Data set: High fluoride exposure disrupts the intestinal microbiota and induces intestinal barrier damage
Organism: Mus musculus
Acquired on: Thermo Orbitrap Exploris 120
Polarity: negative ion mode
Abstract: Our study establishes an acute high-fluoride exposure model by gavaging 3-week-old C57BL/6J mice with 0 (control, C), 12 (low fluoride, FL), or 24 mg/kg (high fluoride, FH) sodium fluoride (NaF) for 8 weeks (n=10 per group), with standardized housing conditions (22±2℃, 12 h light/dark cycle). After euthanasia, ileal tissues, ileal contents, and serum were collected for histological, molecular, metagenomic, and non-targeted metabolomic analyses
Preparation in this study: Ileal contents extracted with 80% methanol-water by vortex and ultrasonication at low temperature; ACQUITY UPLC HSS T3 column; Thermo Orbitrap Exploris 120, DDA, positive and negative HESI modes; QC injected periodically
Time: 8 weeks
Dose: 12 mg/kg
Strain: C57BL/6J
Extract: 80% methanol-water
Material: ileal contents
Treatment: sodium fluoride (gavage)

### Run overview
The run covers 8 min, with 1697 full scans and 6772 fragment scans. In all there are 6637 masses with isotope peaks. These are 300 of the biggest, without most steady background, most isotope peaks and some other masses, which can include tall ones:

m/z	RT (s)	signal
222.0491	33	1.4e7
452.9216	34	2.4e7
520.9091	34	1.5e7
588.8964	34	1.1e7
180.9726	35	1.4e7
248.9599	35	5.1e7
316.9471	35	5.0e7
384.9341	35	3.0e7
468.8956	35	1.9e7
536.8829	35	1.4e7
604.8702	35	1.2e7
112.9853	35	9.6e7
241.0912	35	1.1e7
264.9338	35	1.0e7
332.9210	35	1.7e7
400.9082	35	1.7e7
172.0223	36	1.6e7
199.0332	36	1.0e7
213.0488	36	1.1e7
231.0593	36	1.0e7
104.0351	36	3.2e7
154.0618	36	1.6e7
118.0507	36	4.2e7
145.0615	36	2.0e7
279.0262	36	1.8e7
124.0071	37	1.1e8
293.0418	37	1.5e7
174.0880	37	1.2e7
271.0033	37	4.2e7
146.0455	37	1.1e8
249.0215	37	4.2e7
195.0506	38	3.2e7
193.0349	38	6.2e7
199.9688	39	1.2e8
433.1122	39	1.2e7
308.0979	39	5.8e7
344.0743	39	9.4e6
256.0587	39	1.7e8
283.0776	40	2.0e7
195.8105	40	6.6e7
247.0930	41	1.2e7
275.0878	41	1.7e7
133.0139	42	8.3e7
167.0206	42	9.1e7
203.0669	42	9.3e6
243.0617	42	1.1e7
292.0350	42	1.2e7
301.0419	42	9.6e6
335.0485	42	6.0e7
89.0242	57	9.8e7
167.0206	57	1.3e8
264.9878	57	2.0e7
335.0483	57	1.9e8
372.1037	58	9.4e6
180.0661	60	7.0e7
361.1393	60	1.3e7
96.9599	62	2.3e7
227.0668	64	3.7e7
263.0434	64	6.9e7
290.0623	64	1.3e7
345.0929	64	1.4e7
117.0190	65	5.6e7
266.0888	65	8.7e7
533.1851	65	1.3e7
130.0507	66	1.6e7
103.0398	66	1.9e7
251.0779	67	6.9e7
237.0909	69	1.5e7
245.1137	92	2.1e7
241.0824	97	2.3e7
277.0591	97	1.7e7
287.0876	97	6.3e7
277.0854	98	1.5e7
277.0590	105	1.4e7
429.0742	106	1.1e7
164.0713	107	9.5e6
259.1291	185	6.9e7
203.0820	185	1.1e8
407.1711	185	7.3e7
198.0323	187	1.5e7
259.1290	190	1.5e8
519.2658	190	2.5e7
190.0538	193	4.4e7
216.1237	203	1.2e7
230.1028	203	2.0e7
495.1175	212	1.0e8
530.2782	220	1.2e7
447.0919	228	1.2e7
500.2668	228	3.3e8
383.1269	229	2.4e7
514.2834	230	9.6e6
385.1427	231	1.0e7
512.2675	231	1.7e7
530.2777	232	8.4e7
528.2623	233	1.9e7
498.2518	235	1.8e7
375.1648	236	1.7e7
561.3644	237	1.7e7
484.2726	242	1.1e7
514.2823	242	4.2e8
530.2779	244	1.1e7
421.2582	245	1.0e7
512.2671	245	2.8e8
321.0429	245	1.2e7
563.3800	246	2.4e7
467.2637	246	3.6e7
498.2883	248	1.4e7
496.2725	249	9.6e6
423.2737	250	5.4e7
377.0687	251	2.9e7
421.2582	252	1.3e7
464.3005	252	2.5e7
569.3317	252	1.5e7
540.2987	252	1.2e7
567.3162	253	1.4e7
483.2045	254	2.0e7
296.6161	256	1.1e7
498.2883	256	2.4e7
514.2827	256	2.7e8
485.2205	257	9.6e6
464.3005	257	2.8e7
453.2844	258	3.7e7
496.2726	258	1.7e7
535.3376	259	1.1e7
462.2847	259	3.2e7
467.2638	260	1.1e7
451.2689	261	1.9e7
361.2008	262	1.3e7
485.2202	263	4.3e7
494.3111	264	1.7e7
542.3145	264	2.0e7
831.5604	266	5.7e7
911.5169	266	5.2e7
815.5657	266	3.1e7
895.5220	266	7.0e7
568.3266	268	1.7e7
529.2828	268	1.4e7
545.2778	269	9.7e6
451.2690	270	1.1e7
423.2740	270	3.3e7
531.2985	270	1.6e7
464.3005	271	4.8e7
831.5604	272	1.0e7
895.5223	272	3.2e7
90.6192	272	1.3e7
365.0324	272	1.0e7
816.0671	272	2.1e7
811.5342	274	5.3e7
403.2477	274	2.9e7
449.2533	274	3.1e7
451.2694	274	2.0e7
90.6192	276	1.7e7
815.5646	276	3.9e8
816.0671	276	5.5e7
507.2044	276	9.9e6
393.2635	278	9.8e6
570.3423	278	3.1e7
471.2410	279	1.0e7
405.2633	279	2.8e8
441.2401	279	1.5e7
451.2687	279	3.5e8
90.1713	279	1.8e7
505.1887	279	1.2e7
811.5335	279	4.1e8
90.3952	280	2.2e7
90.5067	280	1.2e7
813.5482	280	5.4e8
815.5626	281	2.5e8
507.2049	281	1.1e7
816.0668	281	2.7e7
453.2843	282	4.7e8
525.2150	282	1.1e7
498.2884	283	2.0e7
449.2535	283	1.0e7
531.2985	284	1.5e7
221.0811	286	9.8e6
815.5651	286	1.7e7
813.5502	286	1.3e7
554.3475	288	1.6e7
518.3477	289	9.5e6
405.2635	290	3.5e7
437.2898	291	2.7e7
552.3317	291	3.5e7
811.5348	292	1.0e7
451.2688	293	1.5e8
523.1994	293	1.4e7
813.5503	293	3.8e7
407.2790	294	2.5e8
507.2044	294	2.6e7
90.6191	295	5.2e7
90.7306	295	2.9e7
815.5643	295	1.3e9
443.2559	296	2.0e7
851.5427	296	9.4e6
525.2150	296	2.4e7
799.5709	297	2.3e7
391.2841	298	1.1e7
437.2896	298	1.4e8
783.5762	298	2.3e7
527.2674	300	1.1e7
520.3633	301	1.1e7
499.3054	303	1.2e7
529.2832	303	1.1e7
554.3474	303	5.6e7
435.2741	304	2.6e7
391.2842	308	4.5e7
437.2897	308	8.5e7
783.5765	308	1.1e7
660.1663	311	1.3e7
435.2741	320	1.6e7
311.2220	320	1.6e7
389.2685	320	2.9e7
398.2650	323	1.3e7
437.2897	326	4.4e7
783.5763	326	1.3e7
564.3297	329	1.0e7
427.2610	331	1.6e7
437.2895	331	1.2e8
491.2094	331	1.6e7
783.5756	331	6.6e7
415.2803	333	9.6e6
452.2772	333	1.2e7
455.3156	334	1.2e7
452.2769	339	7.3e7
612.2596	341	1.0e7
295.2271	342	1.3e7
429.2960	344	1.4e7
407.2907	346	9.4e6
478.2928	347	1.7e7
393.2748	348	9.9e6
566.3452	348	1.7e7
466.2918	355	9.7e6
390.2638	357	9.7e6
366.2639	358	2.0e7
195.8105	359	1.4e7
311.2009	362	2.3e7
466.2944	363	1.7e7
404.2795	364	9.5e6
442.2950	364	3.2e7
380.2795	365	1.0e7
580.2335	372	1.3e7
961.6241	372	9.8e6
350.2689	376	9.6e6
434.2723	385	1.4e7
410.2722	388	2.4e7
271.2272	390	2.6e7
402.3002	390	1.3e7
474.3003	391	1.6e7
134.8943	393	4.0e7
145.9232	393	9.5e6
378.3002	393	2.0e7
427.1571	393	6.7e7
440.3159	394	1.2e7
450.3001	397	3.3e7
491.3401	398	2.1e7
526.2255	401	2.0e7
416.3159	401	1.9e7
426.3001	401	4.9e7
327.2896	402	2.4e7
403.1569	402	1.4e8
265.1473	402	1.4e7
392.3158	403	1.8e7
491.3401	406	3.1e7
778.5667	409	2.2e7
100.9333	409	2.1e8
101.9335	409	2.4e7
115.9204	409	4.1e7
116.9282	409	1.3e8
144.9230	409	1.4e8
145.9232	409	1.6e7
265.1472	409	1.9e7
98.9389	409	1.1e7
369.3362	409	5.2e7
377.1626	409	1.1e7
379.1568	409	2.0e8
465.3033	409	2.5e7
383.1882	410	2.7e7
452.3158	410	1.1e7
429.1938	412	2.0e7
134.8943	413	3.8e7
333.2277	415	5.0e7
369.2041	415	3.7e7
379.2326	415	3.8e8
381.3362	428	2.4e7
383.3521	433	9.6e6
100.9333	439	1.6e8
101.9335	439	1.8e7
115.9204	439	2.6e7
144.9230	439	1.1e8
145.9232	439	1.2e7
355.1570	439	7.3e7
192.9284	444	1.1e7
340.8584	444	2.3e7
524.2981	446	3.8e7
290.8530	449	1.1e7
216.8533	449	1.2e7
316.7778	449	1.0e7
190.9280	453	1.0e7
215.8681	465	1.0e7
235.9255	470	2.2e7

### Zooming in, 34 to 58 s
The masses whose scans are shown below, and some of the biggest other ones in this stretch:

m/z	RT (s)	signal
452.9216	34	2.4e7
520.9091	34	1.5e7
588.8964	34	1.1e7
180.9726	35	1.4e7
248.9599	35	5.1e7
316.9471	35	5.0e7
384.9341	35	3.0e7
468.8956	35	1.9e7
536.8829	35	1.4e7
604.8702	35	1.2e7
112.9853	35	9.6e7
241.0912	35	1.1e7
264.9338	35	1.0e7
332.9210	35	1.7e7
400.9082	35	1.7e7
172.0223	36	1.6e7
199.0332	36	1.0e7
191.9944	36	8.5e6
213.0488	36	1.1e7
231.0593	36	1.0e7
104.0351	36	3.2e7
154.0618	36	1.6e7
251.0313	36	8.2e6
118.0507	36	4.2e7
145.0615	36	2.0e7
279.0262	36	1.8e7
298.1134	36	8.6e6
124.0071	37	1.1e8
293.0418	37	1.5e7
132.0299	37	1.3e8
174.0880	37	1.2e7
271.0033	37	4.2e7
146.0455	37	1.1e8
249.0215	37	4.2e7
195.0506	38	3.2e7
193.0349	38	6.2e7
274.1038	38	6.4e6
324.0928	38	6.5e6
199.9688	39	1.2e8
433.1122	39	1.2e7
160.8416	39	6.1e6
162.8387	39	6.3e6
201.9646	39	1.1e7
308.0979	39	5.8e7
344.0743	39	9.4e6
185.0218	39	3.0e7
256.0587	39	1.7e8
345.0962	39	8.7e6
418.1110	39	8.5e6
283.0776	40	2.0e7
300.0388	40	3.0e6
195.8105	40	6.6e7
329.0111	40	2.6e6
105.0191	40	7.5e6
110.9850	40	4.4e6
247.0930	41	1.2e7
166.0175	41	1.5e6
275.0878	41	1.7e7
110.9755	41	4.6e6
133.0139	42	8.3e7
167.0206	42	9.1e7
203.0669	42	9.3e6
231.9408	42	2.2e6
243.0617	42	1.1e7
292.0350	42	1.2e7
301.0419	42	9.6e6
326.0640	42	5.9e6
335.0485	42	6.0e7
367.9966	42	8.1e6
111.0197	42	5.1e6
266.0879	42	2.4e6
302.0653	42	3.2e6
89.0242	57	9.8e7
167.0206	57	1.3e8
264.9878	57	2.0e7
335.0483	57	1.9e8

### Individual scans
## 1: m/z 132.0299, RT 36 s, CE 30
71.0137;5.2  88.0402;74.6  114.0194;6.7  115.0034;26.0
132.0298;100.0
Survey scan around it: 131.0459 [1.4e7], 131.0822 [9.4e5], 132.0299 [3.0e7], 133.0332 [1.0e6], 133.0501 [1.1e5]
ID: Composition C4H6NO4-; not identified further. Class: Carboxylic acids and derivatives.
Peak assignments:
- 132.0298 = C4H6NO4- precursor
- 115.0034 = C4H3O4- loss of NH3
- 114.0194 = C4H4NO3- loss of H2O
- 88.0402 = C3H6NO2- loss of CO2
- 71.0137 = C3H3O2- loss of CH3NO2

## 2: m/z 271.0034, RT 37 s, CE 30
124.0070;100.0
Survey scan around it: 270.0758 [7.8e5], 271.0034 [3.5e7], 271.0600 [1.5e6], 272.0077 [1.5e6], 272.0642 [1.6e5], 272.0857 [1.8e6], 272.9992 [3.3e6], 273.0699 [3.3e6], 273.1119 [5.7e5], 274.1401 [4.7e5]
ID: Best ion formula, uncertain: C4H12N2NaO6S2-. Another ion of the same compound would help confirm this.
Peak assignments:
- 124.0070 = C2H6NO3S-

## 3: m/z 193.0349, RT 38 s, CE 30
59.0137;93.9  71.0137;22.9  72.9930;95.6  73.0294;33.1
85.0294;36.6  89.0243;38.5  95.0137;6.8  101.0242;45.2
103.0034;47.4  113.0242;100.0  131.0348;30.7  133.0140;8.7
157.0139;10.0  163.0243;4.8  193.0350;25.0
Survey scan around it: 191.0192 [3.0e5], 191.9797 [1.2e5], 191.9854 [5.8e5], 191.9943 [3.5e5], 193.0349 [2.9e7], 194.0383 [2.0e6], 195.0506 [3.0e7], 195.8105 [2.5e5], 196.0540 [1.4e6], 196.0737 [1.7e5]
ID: Composition C6H9O7-; not identified further. Class: Organooxygen compounds.
Peak assignments:
- 193.0350 = C6H9O7- precursor
- 163.0243 = C5H7O6- loss of CH2O
- 157.0139 = C6H5O5- loss of 2 H2O
- 133.0140 = C4H5O5- loss of C2H4O2
- 131.0348 = C5H7O4- loss of CH2O3
- 113.0242 = C5H5O3- loss of CH4O4
- 103.0034 = C3H3O4- loss of C3H6O3
- 101.0242 = C4H5O3- loss of C2H4O4
- 95.0137 = C5H3O2-
- 89.0243 = C3H5O3-
- 85.0294 = C4H5O2-
- 73.0294 = C3H5O2-
- 72.9930 = C2HO3-
- 71.0137 = C3H3O2-
- 59.0137 = C2H3O2-

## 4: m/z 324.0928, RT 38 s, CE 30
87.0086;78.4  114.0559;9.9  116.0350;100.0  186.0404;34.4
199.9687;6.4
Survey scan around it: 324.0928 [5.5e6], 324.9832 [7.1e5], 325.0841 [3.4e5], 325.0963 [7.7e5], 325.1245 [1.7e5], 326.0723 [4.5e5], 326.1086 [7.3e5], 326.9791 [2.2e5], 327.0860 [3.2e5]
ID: [M-H]-, C11H19NO10, OC(C(O)CO)C1OC(O)(C(=O)O)CC(O)C1NC(=O)CO, N-Glycolylneuraminic acid [level 2]. Class: Organic oxygen compounds / Organooxygen compounds.
Peak assignments:
- 186.0404 = C7H8NO5-
- 116.0350 = C4H6NO3-
- 114.0559 = C5H8NO2-
- 87.0086 = C3H3O3-

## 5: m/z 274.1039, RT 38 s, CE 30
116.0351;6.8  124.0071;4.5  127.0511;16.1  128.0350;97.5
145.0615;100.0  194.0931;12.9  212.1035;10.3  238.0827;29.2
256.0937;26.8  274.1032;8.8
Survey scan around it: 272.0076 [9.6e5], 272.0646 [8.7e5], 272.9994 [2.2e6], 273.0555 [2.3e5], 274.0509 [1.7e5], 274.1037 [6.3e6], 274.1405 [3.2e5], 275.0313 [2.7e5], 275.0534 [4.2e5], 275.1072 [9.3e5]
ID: Composition C10H16N3O6-; not identified further. Class: Carboxylic acids and derivatives.
Peak assignments:
- 274.1032 = C10H16N3O6- precursor
- 256.0937 = C10H14N3O5- loss of H2O
- 238.0827 = C10H12N3O4- loss of 2 H2O
- 212.1035 = C9H14N3O3- loss of CH2O3
- 194.0931 = C9H12N3O2- loss of CH4O4
- 145.0615 = C5H9N2O3-
- 128.0350 = C5H6NO3-
- 127.0511 = C5H7N2O2-
- 116.0351 = C4H6NO3-

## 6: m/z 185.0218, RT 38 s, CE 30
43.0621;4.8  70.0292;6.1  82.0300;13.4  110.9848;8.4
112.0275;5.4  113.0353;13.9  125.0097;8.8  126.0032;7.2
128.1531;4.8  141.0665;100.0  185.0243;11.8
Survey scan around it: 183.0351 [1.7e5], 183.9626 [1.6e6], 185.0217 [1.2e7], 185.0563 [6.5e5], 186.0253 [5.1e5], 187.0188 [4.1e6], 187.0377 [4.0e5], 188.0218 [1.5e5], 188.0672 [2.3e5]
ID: Formula: undetermined. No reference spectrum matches.

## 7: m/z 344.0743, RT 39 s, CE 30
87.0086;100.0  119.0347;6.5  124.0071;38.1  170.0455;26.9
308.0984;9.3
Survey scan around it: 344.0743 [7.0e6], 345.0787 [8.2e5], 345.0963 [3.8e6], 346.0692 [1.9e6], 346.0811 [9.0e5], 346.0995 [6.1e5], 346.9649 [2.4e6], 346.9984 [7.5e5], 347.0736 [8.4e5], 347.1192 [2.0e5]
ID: Composition C11H19ClNO9-; not identified further. Class: Organooxygen compounds.
Peak assignments:
- 308.0984 = C11H18NO9- loss of HCl
- 170.0455 = C7H8NO4-
- 119.0347 = C4H7O4-
- 87.0086 = C3H3O3-

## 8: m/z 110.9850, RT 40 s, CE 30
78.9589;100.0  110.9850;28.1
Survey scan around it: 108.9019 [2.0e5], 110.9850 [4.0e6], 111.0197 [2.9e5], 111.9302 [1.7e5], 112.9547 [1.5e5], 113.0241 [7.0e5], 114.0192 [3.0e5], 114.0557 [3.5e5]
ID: CH4O4P-; most likely CH5O4P as [M-H]-. No structure assigned.
Peak assignments:
- 110.9850 = CH4O4P- precursor
- 78.9589 = O3P- loss of CH4O
Ranked candidates for CH5O4P [M-H]-:
- Methyl dihydrogen phosphate, COP(=O)(O)O: 0.49
- (Hydroxymethyl)phosphonic acid, O=P(O)(O)CO: 0.17
- other: 0.34

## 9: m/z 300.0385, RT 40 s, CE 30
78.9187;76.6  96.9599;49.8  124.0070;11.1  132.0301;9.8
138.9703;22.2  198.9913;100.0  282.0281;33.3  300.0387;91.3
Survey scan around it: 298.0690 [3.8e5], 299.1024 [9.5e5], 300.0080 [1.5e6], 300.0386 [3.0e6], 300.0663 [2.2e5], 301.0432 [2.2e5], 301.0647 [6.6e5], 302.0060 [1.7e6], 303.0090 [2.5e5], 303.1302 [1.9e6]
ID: C8H14NO9S-; most likely C8H15NO9S as [M-H]-. No structure assigned. Class: Organooxygen compounds.
Peak assignments:
- 300.0387 = C8H14NO9S- precursor
- 282.0281 = C8H12NO8S- loss of H2O
- 198.9913 = C4H7O7S-
- 138.9703 = C2H3O5S-
- 132.0301 = C4H6NO4-
- 124.0070 = C2H6NO3S-
- 96.9599 = HO4S-
Ranked candidates for C8H15NO9S [M-H]-:
- N-Acetylglucosamine 6-sulfate, CC(=O)NC1C(O)OC(COS(=O)(=O)O)C(O)C1O: 0.47
- CC(=O)NC1C(O)OC(CO)C(OS(=O)(=O)O)C1O: 0.11
- N-Acetylgalactosamine 6-sulfate, CC(=O)NC(C=O)C(O)C(O)C(O)COS(=O)(=O)O: 0.08
- N-acetyl-d-galactosamine 4-sulfate, CC(=O)NC(C=O)C(O)C(OS(=O)(=O)O)C(O)CO: 0.04
- CC(=O)C(=O)C(N)C(O)C(O)C(O)COS(=O)(=O)O: 0.04
- other: 0.26

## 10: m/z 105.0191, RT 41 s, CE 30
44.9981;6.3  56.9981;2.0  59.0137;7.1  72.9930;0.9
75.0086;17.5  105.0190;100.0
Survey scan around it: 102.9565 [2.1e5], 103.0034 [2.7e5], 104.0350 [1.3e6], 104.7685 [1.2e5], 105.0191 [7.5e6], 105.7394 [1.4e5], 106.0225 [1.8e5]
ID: Composition C3H5O4-; not identified further. Class: Organooxygen compounds.
Peak assignments:
- 105.0190 = C3H5O4- precursor
- 75.0086 = C2H3O3- loss of CH2O
- 72.9930 = C2HO3- loss of CH4O
- 59.0137 = C2H3O2- loss of CH2O2
- 56.9981 = C2HO2- loss of CH4O2
- 44.9981 = CHO2- loss of C2H4O2

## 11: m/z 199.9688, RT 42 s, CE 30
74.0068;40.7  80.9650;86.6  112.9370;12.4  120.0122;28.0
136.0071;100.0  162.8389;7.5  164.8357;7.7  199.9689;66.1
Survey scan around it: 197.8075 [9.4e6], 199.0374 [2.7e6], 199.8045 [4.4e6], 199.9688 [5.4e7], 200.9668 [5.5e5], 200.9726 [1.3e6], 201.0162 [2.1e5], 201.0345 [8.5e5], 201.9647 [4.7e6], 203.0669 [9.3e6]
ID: Neutral formula C3H7NO5S2 ([M-H]-); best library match Cysteine-S-sulfate, SMILES NC(CSS(=O)(=O)O)C(=O)O. Belongs to Organic acids and derivatives > Carboxylic acids and derivatives.
Peak assignments:
- 199.9689 = C3H6NO5S2- precursor
- 136.0071 = C3H6NO3S- loss of O2S
- 120.0122 = C3H6NO2S- loss of SO3
- 112.9370 = HO3S2- loss of C3H5NO2
- 80.9650 = HO3S-
- 74.0068 = C2H4NS-

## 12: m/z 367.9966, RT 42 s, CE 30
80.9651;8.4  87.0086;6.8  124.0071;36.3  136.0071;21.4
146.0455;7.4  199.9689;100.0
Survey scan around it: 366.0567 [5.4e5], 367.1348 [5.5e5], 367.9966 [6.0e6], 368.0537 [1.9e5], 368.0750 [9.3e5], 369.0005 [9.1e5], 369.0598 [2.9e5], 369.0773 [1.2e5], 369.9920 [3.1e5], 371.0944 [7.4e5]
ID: Formula: undetermined. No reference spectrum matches.

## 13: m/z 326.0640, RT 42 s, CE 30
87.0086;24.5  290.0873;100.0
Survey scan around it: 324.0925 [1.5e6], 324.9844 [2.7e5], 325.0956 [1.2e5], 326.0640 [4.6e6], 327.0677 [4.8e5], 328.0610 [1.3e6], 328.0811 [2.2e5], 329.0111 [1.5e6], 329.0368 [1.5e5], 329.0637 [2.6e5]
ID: C11H17ClNO8-; most likely C11H17NO8 as [M+Cl]-. No structure assigned.
Peak assignments:
- 290.0873 = C11H16NO8- loss of HCl
- 87.0086 = C3H3O3-
Ranked candidates for C11H17NO8 [M+Cl]-:
- 5-N-Acetyl-2-deoxy-2,3-didehydro-neuraminic acid, CC(=O)NC1C(O)C=C(C(=O)O)OC1C(O)C(O)CO: 0.47
- N-acetyl-2,7-anhydro-alpha-neuraminic acid, CC(=O)NC1C(O)CC2(C(=O)O)OC(C(O)CO)C1O2: 0.13
- CC(=O)NC1C2CC(O)(C(=O)O)OC1C(O)C(CO)O2: 0.07
- CC(=O)NC1C(O)CC2(O)OC1C(C(O)CO)OC2=O: 0.04
- other: 0.29

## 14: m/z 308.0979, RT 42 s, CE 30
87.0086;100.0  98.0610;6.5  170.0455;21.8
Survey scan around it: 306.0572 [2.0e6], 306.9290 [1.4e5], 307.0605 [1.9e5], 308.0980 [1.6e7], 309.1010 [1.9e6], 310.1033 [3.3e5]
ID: Putatively N-acetylneuraminate (C11H19NO9, [M-H]-): CC(O)=NC1C(O)CC(O)(C(=O)O)OC1C(O)C(O)CO Alternative with the same formula: Aceneuramic acid (CC(=O)NC(C(O)CC(=O)C(=O)O)C(O)C(O)C(O)CO). Belongs to Organooxygen compounds.
Peak assignments:
- 170.0455 = C7H8NO4-
- 98.0610 = C5H8NO-
- 87.0086 = C3H3O3-

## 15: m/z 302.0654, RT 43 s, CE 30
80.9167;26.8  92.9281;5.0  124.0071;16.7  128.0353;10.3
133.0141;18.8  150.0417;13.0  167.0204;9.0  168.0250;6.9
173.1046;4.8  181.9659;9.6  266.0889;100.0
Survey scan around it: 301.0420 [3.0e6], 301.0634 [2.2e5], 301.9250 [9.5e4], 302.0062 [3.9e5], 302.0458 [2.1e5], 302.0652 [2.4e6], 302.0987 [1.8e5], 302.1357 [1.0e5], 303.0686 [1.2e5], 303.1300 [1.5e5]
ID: Composition C10H13ClN5O4-; not identified further.
Peak assignments:
- 266.0889 = C10H12N5O4- loss of HCl
- 167.0204 = C5H3N4O3-
- 150.0417 = C5H4N5O-
- 128.0353 = C5H6NO3-

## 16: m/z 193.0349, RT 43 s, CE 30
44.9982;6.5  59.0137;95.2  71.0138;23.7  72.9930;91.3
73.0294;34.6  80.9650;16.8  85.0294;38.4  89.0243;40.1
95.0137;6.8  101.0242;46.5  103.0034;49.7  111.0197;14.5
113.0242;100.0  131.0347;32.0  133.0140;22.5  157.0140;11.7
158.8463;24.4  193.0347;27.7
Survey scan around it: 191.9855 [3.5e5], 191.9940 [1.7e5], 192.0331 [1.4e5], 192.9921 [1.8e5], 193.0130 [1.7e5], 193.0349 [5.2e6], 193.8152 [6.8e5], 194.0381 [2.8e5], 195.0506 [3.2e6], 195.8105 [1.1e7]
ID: Composition C6H9O7-; not identified further. Class: Organooxygen compounds.
Peak assignments:
- 193.0347 = C6H9O7- precursor
- 157.0140 = C6H5O5- loss of 2 H2O
- 133.0140 = C4H5O5- loss of C2H4O2
- 131.0347 = C5H7O4- loss of CH2O3
- 113.0242 = C5H5O3- loss of CH4O4
- 103.0034 = C3H3O4- loss of C3H6O3
- 101.0242 = C4H5O3- loss of C2H4O4
- 95.0137 = C5H3O2-
- 89.0243 = C3H5O3-
- 85.0294 = C4H5O2-
- 73.0294 = C3H5O2-
- 72.9930 = C2HO3-
- 71.0138 = C3H3O2-
- 59.0137 = C2H3O2-
- 44.9982 = CHO2-

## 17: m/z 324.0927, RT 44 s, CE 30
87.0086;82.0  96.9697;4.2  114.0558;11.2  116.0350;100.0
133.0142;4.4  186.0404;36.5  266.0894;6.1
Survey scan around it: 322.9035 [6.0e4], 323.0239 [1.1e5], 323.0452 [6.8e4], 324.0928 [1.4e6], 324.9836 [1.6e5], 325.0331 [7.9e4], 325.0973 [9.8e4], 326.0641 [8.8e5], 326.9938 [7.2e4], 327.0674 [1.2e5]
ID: Neutral formula C11H19NO10 ([M-H]-); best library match N-Glycolylneuraminic acid, SMILES O=C(CO)NC1C(O)CC(O)(C(=O)O)OC1C(O)C(O)CO. Class: Organic oxygen compounds / Organooxygen compounds.
Peak assignments:
- 186.0404 = C7H8NO5-
- 116.0350 = C4H6NO3-
- 114.0558 = C5H8NO2-
- 87.0086 = C3H3O3-

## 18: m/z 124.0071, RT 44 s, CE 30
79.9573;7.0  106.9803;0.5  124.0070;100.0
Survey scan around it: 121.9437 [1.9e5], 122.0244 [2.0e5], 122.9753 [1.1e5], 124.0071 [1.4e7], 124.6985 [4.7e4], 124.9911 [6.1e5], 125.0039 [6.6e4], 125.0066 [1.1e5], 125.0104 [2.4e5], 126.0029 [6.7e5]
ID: C2H7NO3S, seen as [M-H]-; assigned to Taurine, NCCS(=O)(=O)O. Class: Organic sulfonic acids and derivatives.
Peak assignments:
- 124.0070 = C2H6NO3S- precursor
- 106.9803 = C2H3O3S- loss of NH3
Ranked candidates for C2H7NO3S [M-H]-:
- Taurine, NCCS(=O)(=O)O: 0.97
- other: 0.03

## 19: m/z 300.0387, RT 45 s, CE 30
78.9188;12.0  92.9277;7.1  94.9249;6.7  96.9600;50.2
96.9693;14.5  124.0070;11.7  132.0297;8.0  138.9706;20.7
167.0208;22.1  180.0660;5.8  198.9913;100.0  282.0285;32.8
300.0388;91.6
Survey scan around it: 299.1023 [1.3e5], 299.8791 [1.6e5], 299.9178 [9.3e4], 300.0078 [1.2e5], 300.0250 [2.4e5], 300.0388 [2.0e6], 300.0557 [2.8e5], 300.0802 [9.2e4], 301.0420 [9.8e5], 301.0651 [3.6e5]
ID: [M-H]- of C8H15NO9S; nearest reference CC(=O)NC(C=O)C(O)C(OS(=O)(=O)O)C(O)CO, or a close isomer. Compound class: Organic oxygen compounds > Organooxygen compounds.
Peak assignments:
- 300.0388 = C8H14NO9S- precursor
- 282.0285 = C8H12NO8S- loss of H2O
- 198.9913 = C4H7O7S-
- 138.9706 = C2H3O5S-
- 124.0070 = C2H6NO3S-
- 96.9600 = HO4S-

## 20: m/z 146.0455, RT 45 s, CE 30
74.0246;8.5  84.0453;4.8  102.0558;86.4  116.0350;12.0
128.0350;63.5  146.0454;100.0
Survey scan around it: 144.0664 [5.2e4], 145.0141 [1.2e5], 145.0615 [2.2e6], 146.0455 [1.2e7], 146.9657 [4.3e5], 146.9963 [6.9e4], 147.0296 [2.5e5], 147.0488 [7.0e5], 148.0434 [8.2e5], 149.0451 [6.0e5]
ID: Composition C5H8NO4-; not identified further. Class: Carboxylic acids and derivatives.
Peak assignments:
- 146.0454 = C5H8NO4- precursor
- 128.0350 = C5H6NO3- loss of H2O
- 116.0350 = C4H6NO3- loss of CH2O
- 102.0558 = C4H8NO2- loss of CO2
- 84.0453 = C4H6NO- loss of CH2O3
- 74.0246 = C2H4NO2- loss of C3H4O2

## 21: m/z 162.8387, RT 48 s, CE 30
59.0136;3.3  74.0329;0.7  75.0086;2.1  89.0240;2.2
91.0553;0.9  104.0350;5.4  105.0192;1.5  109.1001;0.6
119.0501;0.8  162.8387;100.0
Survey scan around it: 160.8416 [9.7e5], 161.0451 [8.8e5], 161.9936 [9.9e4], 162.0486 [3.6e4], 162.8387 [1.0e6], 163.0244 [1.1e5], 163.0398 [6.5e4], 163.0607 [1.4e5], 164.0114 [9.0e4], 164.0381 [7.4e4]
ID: Formula: undetermined. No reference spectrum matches.

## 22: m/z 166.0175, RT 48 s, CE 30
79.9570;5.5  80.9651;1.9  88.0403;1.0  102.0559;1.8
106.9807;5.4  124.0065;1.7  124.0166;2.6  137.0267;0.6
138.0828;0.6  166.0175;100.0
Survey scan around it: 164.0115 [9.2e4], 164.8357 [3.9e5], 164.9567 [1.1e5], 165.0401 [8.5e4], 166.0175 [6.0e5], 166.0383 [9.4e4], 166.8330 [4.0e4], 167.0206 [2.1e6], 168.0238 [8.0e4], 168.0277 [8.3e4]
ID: Mass differences fit C2H2O to 124.0065. Formula: undetermined. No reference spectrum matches.

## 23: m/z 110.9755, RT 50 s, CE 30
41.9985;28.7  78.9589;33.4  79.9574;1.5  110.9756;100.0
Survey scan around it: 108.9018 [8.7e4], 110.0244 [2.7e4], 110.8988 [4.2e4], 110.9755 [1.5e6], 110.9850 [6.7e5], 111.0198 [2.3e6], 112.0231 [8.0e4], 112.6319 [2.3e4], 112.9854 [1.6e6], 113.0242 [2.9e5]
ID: Composition CH3O4S-; not identified further. A better scan would help confirm this. The spectrum may be mixed.

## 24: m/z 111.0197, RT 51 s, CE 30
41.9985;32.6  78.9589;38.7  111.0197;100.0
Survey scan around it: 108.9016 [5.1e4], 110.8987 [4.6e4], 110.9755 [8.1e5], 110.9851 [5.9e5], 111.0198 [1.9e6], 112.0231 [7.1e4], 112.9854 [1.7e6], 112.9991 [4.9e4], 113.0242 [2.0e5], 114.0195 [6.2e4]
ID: C4H3N2O2-; most likely C4H4N2O2 as [M-H]-. No structure assigned.

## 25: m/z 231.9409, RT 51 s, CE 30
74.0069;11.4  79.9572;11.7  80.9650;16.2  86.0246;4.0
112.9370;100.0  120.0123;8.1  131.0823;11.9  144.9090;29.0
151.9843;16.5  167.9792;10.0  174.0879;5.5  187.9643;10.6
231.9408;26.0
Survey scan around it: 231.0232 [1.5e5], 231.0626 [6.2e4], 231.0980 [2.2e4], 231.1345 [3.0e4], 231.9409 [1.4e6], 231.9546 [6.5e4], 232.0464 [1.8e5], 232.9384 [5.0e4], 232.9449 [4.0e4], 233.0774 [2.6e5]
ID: [M-H]- of C3H7NO5S3; a weak lead is 3-(Sulfodisulfanyl)-alanine, NC(CSSS(=O)(=O)O)C(=O)O or something close to it. Class: Carboxylic acids and derivatives.
Peak assignments:
- 231.9408 = C3H6NO5S3- precursor
- 167.9792 = C3H6NO3S2- loss of O2S
- 151.9843 = C3H6NO2S2- loss of SO3
- 144.9090 = HO3S3- loss of C3H5NO2
- 120.0123 = C3H6NO2S-
- 112.9370 = HO3S2-
- 86.0246 = C3H4NO2-
- 80.9650 = HO3S-
- 74.0069 = C2H4NS-
Ranked candidates for C3H7NO5S3 [M-H]-:
- 3-(Sulfodisulfanyl)-alanine, NC(CSSS(=O)(=O)O)C(=O)O: 0.40
- other: 0.60

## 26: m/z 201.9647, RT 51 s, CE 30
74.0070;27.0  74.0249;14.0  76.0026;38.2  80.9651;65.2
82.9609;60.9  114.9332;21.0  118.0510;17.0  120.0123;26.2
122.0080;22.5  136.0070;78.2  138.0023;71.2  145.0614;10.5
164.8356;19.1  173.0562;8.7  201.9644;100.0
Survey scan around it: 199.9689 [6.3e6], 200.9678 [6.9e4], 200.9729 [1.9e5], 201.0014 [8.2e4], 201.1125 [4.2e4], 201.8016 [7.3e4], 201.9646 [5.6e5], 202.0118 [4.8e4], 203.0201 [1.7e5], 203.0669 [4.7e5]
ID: Best ion formula, uncertain: C3H5FNO4S2-.
Peak assignments:
- 201.9644 = C3H5FNO4S2- precursor
- 138.0023 = C3H5FNO2S- loss of O2S
- 122.0080 = C3H5FNOS- loss of SO3
- 114.9332 = FO2S2- loss of C3H5NO2
- 82.9609 = FO2S-
- 80.9651 = HO3S-
- 74.0249 = C2H4NO2-
- 74.0070 = C2H4NS-

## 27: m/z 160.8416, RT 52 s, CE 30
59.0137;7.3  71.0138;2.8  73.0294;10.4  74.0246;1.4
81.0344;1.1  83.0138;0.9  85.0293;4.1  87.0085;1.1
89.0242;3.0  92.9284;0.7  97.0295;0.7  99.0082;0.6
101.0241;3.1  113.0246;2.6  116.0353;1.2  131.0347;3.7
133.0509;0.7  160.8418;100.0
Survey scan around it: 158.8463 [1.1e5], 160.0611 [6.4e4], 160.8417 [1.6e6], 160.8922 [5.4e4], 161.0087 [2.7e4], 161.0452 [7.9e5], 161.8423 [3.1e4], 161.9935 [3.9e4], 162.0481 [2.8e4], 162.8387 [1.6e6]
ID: Formula: undetermined. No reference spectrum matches.

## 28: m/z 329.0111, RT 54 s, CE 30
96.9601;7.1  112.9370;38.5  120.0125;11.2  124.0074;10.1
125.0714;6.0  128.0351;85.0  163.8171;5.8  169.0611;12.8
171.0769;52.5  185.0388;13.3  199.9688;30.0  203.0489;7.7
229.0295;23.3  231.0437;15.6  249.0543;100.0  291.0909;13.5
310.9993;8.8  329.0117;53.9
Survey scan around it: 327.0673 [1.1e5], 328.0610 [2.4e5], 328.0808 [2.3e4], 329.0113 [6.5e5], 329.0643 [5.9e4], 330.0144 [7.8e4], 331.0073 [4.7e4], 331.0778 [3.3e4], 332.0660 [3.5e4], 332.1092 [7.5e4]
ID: C8H13N2O8S2-; most likely C8H14N2O8S2 as [M-H]-. No structure assigned. Class: Carboxylic acids and derivatives.
Peak assignments:
- 329.0117 = C8H13N2O8S2- precursor
- 249.0543 = C8H13N2O5S- loss of SO3
- 231.0437 = C8H11N2O4S- loss of H2O4S
- 203.0489 = C7H11N2O3S-
- 199.9688 = C3H6NO5S2-
- 185.0388 = C7H9N2O2S-
- 171.0769 = C7H11N2O3-
- 169.0611 = C7H9N2O3-
- 128.0351 = C5H6NO3-
- 125.0714 = C6H9N2O-
- 124.0074 = C2H6NO3S-
- 120.0125 = C3H6NO2S-
- 112.9370 = HO3S2-
- 96.9601 = HO4S-
Ranked candidates for C8H14N2O8S2 [M-H]-:
- NC(CCC(=O)NC(CSS(=O)(=O)O)C(=O)O)C(=O)O (in silico): 0.22
- NC(CSS(=O)(=O)O)C(=O)NC(CCC(=O)O)C(=O)O: 0.03
- other: 0.75

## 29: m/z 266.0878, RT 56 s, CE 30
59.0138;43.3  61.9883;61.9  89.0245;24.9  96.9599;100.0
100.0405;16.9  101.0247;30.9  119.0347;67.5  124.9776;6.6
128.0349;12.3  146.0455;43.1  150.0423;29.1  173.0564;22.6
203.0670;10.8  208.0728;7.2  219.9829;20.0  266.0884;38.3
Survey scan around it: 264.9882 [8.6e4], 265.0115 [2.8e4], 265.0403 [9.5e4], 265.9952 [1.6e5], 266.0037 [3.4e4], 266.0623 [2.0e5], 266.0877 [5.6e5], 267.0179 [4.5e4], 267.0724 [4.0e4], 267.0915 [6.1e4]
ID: Composition C9H16NO8-; not identified further.
Peak assignments:
- 266.0884 = C9H16NO8- precursor
- 146.0455 = C5H8NO4-
- 128.0349 = C5H6NO3-
- 119.0347 = C4H7O4-
- 101.0247 = C4H5O3-
- 100.0405 = C4H6NO2-
- 89.0245 = C3H5O3-
- 59.0138 = C2H3O2-

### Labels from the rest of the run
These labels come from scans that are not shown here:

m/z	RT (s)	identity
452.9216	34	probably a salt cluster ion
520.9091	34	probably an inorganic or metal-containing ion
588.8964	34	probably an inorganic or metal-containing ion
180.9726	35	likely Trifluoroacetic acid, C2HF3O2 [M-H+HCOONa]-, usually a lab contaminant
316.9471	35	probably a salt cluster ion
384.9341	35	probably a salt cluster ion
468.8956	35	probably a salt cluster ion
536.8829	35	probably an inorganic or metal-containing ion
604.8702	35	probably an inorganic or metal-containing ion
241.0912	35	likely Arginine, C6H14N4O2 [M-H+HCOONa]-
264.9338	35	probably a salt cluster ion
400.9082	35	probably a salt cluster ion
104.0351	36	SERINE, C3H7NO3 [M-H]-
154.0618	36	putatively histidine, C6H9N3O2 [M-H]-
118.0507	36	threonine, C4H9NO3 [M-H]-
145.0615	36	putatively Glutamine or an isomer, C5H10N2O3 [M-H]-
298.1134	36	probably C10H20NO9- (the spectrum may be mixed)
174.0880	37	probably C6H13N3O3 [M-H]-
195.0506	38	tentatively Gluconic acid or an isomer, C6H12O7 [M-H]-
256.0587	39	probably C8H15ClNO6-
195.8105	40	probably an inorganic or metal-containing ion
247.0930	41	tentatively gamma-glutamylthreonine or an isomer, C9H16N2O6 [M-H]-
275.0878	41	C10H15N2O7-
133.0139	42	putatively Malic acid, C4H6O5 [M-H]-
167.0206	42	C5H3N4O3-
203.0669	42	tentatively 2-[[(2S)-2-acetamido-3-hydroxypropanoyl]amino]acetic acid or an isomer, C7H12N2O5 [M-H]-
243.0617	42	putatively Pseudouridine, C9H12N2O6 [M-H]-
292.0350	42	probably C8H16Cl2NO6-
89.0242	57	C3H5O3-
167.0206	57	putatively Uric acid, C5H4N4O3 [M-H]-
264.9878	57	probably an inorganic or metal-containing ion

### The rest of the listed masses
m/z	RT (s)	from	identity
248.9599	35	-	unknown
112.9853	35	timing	probably [M-H]- of the molecule that gives 180.9726 (likely Trifluoroacetic acid), usually a lab contaminant
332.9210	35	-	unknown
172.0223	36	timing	probably [M-H+HCOONa]- of the molecule that gives 104.0351 (SERINE)
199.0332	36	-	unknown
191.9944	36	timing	probably [M-H+HCOONa]- of the molecule that gives 124.0071 (Taurine)
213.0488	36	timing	probably [M-H+HCOONa]- of the molecule that gives 145.0615 (putatively Glutamine or an isomer)
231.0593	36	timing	probably [2M+Na-2H]- of the molecule that gives 104.0351 (SERINE)
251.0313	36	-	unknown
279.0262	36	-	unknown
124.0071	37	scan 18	Taurine, C2H7NO3S [M-H]-
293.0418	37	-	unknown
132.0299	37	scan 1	C4H6NO4-
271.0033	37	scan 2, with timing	probably [2M+Na-2H]- of the molecule that gives 124.0071 (Taurine)
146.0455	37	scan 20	C5H8NO4-
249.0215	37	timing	probably [2M-H]- of the molecule that gives 124.0071 (Taurine)
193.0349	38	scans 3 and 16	C6H9O7-
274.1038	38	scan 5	C10H16N3O6-
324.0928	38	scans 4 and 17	putatively N-Glycolylneuraminic acid, C11H19NO10 [M-H]-
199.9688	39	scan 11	putatively Cysteine-S-sulfate, C3H7NO5S2 [M-H]-
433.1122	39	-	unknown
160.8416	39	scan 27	unknown
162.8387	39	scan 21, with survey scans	probably an isotope peak of 160.8416
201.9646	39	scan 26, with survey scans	probably an isotope peak of 199.9688, and not the ion that its scan alone suggests
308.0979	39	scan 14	putatively N-acetylneuraminate or an isomer, C11H19NO9 [M-H]-
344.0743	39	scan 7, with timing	probably [M+Cl]- of the molecule that gives 308.0979 (putatively N-acetylneuraminate or an isomer)
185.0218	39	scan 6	unknown
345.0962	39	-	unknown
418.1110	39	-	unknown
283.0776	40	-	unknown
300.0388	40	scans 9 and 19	tentatively CC(=O)NC(C=O)C(O)C(OS(=O)(=O)O)C(O)CO or an isomer, C8H15NO9S [M-H]-
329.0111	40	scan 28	probably C8H14N2O8S2 [M-H]-
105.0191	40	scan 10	C3H5O4-
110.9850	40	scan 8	probably CH5O4P [M-H]-
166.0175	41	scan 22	unknown
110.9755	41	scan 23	probably CH3O4S- (the spectrum may be mixed)
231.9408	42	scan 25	tentatively 3-(Sulfodisulfanyl)-alanine or an isomer, C3H7NO5S3 [M-H]-
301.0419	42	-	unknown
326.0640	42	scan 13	probably C11H17NO8 [M+Cl]-
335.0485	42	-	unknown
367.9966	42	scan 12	unknown
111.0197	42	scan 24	probably C4H4N2O2 [M-H]-
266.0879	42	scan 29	C9H16NO8-
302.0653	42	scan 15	C10H13ClN5O4-
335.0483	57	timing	probably [2M-H]- of the molecule that gives 167.0206 (putatively Uric acid)

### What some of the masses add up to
- At 35 s, 2 masses probably come from one molecule, likely Trifluoroacetic acid (C2HF3O2), usually a lab contaminant: 180.9726 [M-H+HCOONa]- and 112.9853 [M-H]-.
- At 36 s, 3 masses probably come from one molecule, SERINE (C3H7NO3): 104.0351 [M-H]-, 172.0223 [M-H+HCOONa]- and 231.0593 [2M+Na-2H]-.
- At 36 s, 2 masses probably come from one molecule, putatively Glutamine or an isomer (C5H10N2O3): 145.0615 [M-H]- and 213.0488 [M-H+HCOONa]-.
- At 37 s, 4 masses probably come from one molecule, Taurine (C2H7NO3S): 124.0071 [M-H]-, 191.9944 [M-H+HCOONa]-, 249.0215 [2M-H]- and 271.0033 [2M+Na-2H]-.
- At 39 s, 2 masses probably come from one molecule, putatively N-acetylneuraminate or an isomer (C11H19NO9): 308.0979 [M-H]- and 344.0743 [M+Cl]-.
- At 57 s, 2 masses probably come from one molecule, putatively Uric acid (C5H4N4O3): 167.0206 [M-H]- and 335.0483 [2M-H]-.